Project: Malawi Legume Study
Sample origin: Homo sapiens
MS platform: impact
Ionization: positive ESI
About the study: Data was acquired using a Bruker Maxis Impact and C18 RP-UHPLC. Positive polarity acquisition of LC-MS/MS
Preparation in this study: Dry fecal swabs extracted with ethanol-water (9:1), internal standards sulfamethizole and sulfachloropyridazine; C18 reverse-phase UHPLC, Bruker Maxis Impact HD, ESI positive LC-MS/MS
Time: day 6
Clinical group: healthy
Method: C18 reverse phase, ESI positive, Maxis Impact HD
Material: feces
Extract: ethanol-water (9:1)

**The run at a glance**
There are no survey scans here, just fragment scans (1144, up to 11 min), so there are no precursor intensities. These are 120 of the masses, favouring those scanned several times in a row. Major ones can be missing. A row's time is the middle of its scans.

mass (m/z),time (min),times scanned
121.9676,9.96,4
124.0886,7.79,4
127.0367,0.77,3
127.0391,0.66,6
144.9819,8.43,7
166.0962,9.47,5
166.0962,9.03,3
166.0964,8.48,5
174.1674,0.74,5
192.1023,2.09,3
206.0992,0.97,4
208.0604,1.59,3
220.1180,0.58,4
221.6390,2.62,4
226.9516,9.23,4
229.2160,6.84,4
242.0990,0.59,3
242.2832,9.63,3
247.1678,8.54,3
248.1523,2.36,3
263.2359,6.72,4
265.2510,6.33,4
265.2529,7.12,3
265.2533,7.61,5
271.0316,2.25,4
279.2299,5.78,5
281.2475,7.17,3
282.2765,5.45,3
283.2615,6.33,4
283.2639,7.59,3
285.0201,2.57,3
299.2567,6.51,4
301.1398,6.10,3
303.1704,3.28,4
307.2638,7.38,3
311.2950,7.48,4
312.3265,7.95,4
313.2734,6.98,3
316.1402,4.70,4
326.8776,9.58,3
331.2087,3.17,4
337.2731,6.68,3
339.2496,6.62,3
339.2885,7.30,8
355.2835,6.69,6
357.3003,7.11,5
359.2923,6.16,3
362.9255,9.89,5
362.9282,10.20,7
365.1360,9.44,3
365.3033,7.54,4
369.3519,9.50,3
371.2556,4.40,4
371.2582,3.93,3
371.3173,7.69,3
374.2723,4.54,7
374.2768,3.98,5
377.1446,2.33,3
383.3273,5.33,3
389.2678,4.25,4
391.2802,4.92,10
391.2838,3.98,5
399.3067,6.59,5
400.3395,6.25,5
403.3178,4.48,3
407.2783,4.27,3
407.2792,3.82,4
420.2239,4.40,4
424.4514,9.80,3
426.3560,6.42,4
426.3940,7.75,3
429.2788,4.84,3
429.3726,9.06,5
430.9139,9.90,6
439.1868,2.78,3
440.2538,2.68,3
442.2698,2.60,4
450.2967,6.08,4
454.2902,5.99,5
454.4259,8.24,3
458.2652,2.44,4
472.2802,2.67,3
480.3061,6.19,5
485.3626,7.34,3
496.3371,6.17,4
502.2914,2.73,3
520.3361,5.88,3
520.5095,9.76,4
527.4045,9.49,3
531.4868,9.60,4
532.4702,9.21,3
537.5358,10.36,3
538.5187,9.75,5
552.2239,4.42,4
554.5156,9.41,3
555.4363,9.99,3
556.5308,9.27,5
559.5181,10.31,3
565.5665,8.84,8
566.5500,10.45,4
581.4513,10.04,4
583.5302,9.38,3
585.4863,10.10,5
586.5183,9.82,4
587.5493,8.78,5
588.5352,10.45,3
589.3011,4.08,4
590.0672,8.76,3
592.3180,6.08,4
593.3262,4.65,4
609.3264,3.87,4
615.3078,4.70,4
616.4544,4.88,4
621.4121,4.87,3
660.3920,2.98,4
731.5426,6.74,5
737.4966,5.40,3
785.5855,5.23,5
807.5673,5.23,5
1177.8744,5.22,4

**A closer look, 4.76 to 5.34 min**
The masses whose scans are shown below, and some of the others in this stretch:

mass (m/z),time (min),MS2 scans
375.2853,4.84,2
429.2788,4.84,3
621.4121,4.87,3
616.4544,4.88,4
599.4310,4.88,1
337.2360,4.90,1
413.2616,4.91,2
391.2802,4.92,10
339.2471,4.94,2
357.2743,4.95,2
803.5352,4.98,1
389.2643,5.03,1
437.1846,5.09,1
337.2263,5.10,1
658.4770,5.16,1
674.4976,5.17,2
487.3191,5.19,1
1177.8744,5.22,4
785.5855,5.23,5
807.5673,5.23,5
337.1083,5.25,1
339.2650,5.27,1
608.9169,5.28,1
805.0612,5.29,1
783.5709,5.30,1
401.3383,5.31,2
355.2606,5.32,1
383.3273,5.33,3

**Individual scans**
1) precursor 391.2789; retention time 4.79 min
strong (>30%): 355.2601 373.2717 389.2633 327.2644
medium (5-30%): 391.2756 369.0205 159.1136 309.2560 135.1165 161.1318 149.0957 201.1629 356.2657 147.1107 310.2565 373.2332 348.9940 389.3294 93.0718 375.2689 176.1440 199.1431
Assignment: Ion formula probably C24H39O4+.
Peak assignments: 93.0718 C7H9+ | 135.1165 C10H15+ | 149.0957 C10H13O+ | 161.1318 C12H17+ | 201.1629 C15H21+ | 309.2560 C23H33+ | 327.2644 C23H35O+ (loss of CH2O2 + H2O) | 355.2601 C24H35O2+ (loss of 2 H2O) | 373.2717 C24H37O3+ (loss of H2O)

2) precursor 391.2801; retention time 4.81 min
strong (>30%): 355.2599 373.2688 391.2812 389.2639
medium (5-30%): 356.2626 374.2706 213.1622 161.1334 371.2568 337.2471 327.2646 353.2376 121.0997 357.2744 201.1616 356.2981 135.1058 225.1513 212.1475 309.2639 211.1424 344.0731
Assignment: Ion formula C24H39O4+; adduct and structure open.

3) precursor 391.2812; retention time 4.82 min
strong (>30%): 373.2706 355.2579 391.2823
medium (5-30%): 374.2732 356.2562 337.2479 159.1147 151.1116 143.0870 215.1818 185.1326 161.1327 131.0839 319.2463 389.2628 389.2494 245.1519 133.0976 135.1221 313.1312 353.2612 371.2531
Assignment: Ion C24H39O4+, likely [M+H]+ of C24H38O4; structure open.

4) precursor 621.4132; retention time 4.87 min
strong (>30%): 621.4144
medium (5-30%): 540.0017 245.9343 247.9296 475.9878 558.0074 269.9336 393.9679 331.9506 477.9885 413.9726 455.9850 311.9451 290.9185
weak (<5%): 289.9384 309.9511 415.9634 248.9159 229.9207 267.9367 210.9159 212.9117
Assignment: Ion formula C30H62NaO11+; adduct and structure open. Another ion of the same compound would help confirm this.

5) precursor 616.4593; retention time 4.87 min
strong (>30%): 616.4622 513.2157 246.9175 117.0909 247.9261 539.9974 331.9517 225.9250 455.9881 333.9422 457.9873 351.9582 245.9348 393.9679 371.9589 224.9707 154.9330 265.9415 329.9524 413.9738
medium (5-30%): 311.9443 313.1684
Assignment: Ion formula C30H66NO11+; adduct and structure open. This scan alone may not settle the call. Much of the strong signal is not assigned to this ion.

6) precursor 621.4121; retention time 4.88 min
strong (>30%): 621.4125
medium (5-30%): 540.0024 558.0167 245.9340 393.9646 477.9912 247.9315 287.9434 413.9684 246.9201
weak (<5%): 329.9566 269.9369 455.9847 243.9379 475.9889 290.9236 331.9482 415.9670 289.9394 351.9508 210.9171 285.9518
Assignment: Ion formula C30H62NaO11+; adduct and structure open. Another ion of the same compound would help confirm this.

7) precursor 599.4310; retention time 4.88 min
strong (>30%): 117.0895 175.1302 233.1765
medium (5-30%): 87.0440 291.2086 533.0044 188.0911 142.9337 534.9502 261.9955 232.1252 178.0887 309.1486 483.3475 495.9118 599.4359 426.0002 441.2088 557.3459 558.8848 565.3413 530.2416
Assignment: [M+H]+ of C30H62O11; best candidate, uncertain: PPG (10), CC(O)COC(C)COC(C)COC(C)COC(C)COC(C)COC(C)COC(C)COC(C)COC(C)CO.
Peak assignments: 87.0440 C4H7O2+ | 117.0895 C6H13O2+ | 233.1765 C12H25O4+ | 291.2086 C22H27+ | 483.3475 C24H51O9+ | 599.4359 C30H63O11+ (precursor)
Chance of each structure for C30H62O11 [M+H]+: PPG (10), CC(O)COC(C)COC(C)COC(C)COC(C)COC(C)COC(C)COC(C)COC(C)COC(C)CO 55% | CC(O)COC(C)COC(C)COC(C)COC(C)COCC(C)OCC(C)OCC(C)OCC(C)OCC(C)O 17% | something else 28%

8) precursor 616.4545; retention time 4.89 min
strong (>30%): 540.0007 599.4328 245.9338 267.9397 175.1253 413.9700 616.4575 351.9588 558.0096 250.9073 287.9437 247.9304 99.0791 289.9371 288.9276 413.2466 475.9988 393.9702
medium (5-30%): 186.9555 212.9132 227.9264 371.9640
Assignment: Comes out with scan 7, and together they fit one molecule, C30H62O11, as [M+H]+ there and [M+NH4]+ here. So this ion is probably C30H66NO11+.

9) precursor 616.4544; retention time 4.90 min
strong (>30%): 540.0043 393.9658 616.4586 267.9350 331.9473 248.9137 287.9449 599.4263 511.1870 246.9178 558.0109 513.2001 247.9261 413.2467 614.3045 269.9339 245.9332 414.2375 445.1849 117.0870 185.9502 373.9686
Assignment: Elutes with scan 7, and the two masses fit one molecule, C30H62O11, as [M+H]+ there and [M+NH4]+ here. That would make the ion C30H66NO11+.

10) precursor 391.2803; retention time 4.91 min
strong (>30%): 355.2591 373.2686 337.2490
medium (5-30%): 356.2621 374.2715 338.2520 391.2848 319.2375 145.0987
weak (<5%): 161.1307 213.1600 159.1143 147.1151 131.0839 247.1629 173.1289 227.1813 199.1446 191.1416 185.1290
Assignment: Ion formula C24H39O4+; adduct and structure open. This scan alone may not settle the call.
Peak assignments: 131.0839 C10H11+ | 147.1151 C11H15+ | 161.1307 C12H17+ | 337.2490 C24H33O+ (loss of 3 H2O) | 355.2591 C24H35O2+ (loss of 2 H2O) | 391.2848 C24H39O4+ (precursor)
Chance of each structure: 3a,7k-chenodeoxy-cholic-acid, CC(CCC(=O)O)C1CCC2C3C(=O)CC4CC(O)CCC4(C)C3CCC12C as [M+H]+ 12% | 1alpha-Hydroxy-3-oxo-5beta-cholan-24-oic Acid, CC(CCC(=O)O)C1CCC2C3CCC4CC(=O)CC(O)C4(C)C3CCC12C as [M+H]+ 6% | 3beta-Hydroxy-11-oxo-5beta-cholan-24-oic Acid, CC(CCC(=O)O)C1CCC2C3CCC4CC(O)CCC4(C)C3C(=O)CC12C as [M+H]+ 5% | CC(CCC(=O)O)C1CCC2C3C(O)CC4CC(O)CCC4(C)C3C(O)CC12C as [M+H-H2O]+ 4% | 6beta-Hydroxy-3-oxo-5beta-cholan-24-oic Acid, CC(CCC(=O)O)C1CCC2C3CC(O)C4CC(=O)CCC4(C)C3CCC12C as [M+H]+ 4% | something else 69%

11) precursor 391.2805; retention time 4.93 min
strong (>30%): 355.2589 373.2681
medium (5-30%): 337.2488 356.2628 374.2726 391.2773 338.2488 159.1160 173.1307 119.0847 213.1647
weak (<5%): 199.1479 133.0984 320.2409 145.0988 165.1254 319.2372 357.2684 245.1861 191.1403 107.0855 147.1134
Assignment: Ion formula C24H39O4+; adduct and structure open. This scan alone may not settle the call.

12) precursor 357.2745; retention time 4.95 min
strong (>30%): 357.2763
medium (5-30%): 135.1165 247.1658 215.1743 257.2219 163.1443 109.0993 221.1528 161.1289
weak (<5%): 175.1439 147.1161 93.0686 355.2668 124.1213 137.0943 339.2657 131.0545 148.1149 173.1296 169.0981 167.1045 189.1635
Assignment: Ion formula C24H37O2+; adduct and structure open. This scan alone may not settle the call.

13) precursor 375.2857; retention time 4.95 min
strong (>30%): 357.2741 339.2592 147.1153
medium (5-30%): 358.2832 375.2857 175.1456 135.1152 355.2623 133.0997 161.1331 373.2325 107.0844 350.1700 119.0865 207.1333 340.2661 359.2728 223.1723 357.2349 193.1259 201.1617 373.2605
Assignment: Ion formula C24H39O3+; adduct and structure open.

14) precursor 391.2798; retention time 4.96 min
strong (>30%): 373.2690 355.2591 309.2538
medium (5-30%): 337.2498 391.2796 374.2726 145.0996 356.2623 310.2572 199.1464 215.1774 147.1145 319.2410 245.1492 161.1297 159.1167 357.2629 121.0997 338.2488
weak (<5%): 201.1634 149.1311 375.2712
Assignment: Ion formula C24H39O4+; adduct and structure open. This scan alone may not settle the call.

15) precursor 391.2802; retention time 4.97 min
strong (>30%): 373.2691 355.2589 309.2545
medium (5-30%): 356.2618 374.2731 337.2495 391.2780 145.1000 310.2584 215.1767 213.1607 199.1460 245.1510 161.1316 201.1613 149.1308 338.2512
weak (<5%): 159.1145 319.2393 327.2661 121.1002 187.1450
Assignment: Ion formula C24H39O4+; adduct and structure open. This scan alone may not settle the call.

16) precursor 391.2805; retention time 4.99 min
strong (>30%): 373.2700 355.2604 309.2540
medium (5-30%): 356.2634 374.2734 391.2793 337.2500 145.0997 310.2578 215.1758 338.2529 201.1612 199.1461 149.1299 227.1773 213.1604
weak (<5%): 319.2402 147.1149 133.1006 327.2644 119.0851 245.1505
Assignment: [M+H]+ of 12-Ketolithocholic acid (C24H38O4); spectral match. CC(CCC(=O)O)C1CCC2C3CCC4CC(O)CCC4(C)C3CC(=O)C12C Regioisomers cannot be ruled out by MS2.
Peak assignments: 145.0997 C11H13+ | 199.1461 C15H19+ | 227.1773 C17H23+ | 319.2402 C24H31+ | 327.2644 C23H35O+ (loss of CH2O2 + H2O) | 337.2500 C24H33O+ (loss of 3 H2O) | 355.2604 C24H35O2+ (loss of 2 H2O) | 373.2700 C24H37O3+ (loss of H2O)

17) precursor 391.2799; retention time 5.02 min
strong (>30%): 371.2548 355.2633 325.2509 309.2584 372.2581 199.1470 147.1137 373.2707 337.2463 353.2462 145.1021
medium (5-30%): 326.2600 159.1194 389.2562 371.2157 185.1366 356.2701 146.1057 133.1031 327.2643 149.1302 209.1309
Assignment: Ion formula C24H39O4+; adduct and structure open.

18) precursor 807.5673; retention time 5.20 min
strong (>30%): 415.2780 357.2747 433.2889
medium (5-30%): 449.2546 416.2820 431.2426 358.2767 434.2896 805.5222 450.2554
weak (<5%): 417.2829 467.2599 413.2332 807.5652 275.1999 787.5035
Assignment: Ion formula C48H80NaO8+; adduct and structure open. Likely class: Steroids and steroid derivatives.
Peak assignments: 415.2780 C24H40NaO4+ | 807.5652 C48H80NaO8+ (precursor)

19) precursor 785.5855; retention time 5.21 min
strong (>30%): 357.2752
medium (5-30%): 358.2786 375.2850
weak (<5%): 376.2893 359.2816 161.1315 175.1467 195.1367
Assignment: Ion formula C48H81O8+; adduct and structure open.
Peak assignments: 357.2752 C24H37O2+ | 375.2850 C24H39O3+

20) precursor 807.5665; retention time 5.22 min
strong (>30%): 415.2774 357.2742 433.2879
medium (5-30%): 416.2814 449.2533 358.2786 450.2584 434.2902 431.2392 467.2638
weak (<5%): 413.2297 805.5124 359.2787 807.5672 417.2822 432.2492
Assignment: Ion formula C48H80NaO8+; adduct and structure open. Likely class: Steroids and steroid derivatives.
Peak assignments: 357.2742 C22H38NaO2+ | 415.2774 C24H40NaO4+ | 807.5672 C48H80NaO8+ (precursor)

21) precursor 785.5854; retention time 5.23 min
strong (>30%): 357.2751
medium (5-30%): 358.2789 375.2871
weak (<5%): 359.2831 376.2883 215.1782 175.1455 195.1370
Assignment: Ion formula C48H81O8+; adduct and structure open.
Peak assignments: 357.2751 C24H37O2+ | 375.2871 C24H39O3+

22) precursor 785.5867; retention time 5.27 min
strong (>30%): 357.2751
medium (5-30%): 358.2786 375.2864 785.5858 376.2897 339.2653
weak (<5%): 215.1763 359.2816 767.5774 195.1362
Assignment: Ion formula C48H81O8+; adduct and structure open.
Peak assignments: 339.2653 C24H35O+ | 357.2751 C24H37O2+ | 375.2864 C24H39O3+ | 785.5858 C48H81O8+ (precursor)

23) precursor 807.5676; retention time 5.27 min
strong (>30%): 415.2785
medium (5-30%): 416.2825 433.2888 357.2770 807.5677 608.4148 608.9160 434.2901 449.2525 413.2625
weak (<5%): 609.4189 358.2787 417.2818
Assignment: Ion formula C48H80NaO8+; adduct and structure open.
Peak assignments: 413.2625 C24H38NaO4+ | 415.2785 C24H40NaO4+ | 807.5677 C48H80NaO8+ (precursor)

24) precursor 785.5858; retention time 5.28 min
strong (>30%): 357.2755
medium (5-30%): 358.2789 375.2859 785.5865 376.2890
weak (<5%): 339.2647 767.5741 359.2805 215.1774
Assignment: Ion formula C48H81O8+; adduct and structure open.
Peak assignments: 339.2647 C24H35O+ | 357.2755 C24H37O2+ | 375.2859 C24H39O3+ | 785.5865 C48H81O8+ (precursor)

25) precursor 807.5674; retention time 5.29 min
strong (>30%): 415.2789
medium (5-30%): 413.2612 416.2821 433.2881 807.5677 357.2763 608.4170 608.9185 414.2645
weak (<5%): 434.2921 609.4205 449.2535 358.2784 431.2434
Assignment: Ion formula C48H80NaO8+; adduct and structure open.
Peak assignments: 415.2789 C24H40NaO4+ | 807.5677 C48H80NaO8+ (precursor)

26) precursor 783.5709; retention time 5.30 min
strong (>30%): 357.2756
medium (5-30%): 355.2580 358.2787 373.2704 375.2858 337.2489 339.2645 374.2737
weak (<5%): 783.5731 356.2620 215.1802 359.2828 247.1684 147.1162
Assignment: Tentatively CC(CCC(=O)O)C1CCC2C3C(O)CC4CC(OC(=O)CCC(C)C5CCC6C7C(O)CC8CC(O)CCC8(C)C7CC(O)C56C)CCC4(C)C3CCC12C or a related isomer (C48H78O8, [M+H]+).
Peak assignments: 215.1802 C16H23+ | 337.2489 C24H33O+ | 339.2645 C24H35O+ | 357.2756 C24H37O2+ | 373.2704 C24H37O3+ | 375.2858 C24H39O3+ | 783.5731 C48H79O8+ (precursor)
Chance of each structure for C48H78O8 [M+H]+: CC(CCC(=O)O)C1CCC2C3C(O)CC4CC(OC(=O)CCC(C)C5CCC6C7C(O)CC8CC(O)CCC8(C)C7CC(O)C56C)CCC4(C)C3CCC12C 38% | CC(CCC(=O)OC1CCC2(C)C(C1)CC(O)C1C2CC(O)C2(C)C(C(C)CCC(=O)O)CCC12)C1CCC2C3CCC4CC(O)CCC4(C)C3CC(O)C12C 10% | CC(CCC(=O)OC1CCC2(C)C(C1)CC(O)C1C2CC(O)C2(C)C(C(C)CCC(=O)O)CCC12)C1CCC2C3C(O)CC4CC(O)CCC4(C)C3CCC12C 7% | something else 45%

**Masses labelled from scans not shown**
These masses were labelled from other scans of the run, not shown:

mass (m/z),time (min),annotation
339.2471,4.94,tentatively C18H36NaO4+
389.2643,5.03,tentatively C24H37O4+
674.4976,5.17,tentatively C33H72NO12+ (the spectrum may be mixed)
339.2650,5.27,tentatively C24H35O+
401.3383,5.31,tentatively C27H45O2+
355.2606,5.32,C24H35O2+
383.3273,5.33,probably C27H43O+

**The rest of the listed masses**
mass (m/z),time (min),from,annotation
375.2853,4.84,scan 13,probably C24H39O3+
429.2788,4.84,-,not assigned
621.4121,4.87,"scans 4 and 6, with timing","probably [M+Na]+ of the molecule that gives 599.4310 (tentatively PPG (10)), usually a lab contaminant"
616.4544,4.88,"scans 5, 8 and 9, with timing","probably [M+NH4]+ of the molecule that gives 599.4310 (tentatively PPG (10)), usually a lab contaminant"
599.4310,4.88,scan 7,"tentatively PPG (10), C30H62O11 [M+H]+, usually a lab contaminant"
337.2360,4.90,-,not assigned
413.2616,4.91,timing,probably [M+Na]+ of the molecule that gives 391.2802 (putatively 12-Ketolithocholic acid)
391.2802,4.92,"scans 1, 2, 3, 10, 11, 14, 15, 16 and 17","putatively 12-Ketolithocholic acid, C24H38O4 [M+H]+"
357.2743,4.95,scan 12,probably C24H37O2+
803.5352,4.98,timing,probably [2M+Na]+ of the molecule that gives 391.2802 (putatively 12-Ketolithocholic acid)
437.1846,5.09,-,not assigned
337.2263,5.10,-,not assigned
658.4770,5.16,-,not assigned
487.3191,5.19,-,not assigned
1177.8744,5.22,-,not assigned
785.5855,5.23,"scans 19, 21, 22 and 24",C48H81O8+
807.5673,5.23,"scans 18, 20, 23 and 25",C48H80NaO8+
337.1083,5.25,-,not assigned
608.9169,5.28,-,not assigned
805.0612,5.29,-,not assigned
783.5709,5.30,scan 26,"tentatively CC(CCC(=O)O)C1CCC2C3C(O)CC4CC(OC(=O)CCC(C)C5CCC6C7C(O)CC8CC(O)CCC8(C)C7CC(O)C56C)CCC4(C)C3CCC12C or an isomer, C48H78O8 [M+H]+"

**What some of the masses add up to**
- At 4.88 min, 3 masses probably come from one molecule, tentatively PPG (10) (C30H62O11), usually a lab contaminant: 599.4310 [M+H]+, 621.4121 [M+Na]+ and 616.4544 [M+NH4]+.
- At 4.92 min, 3 masses probably come from one molecule, putatively 12-Ketolithocholic acid (C24H38O4): 391.2802 [M+H]+, 413.2616 [M+Na]+ and 803.5352 [2M+Na]+.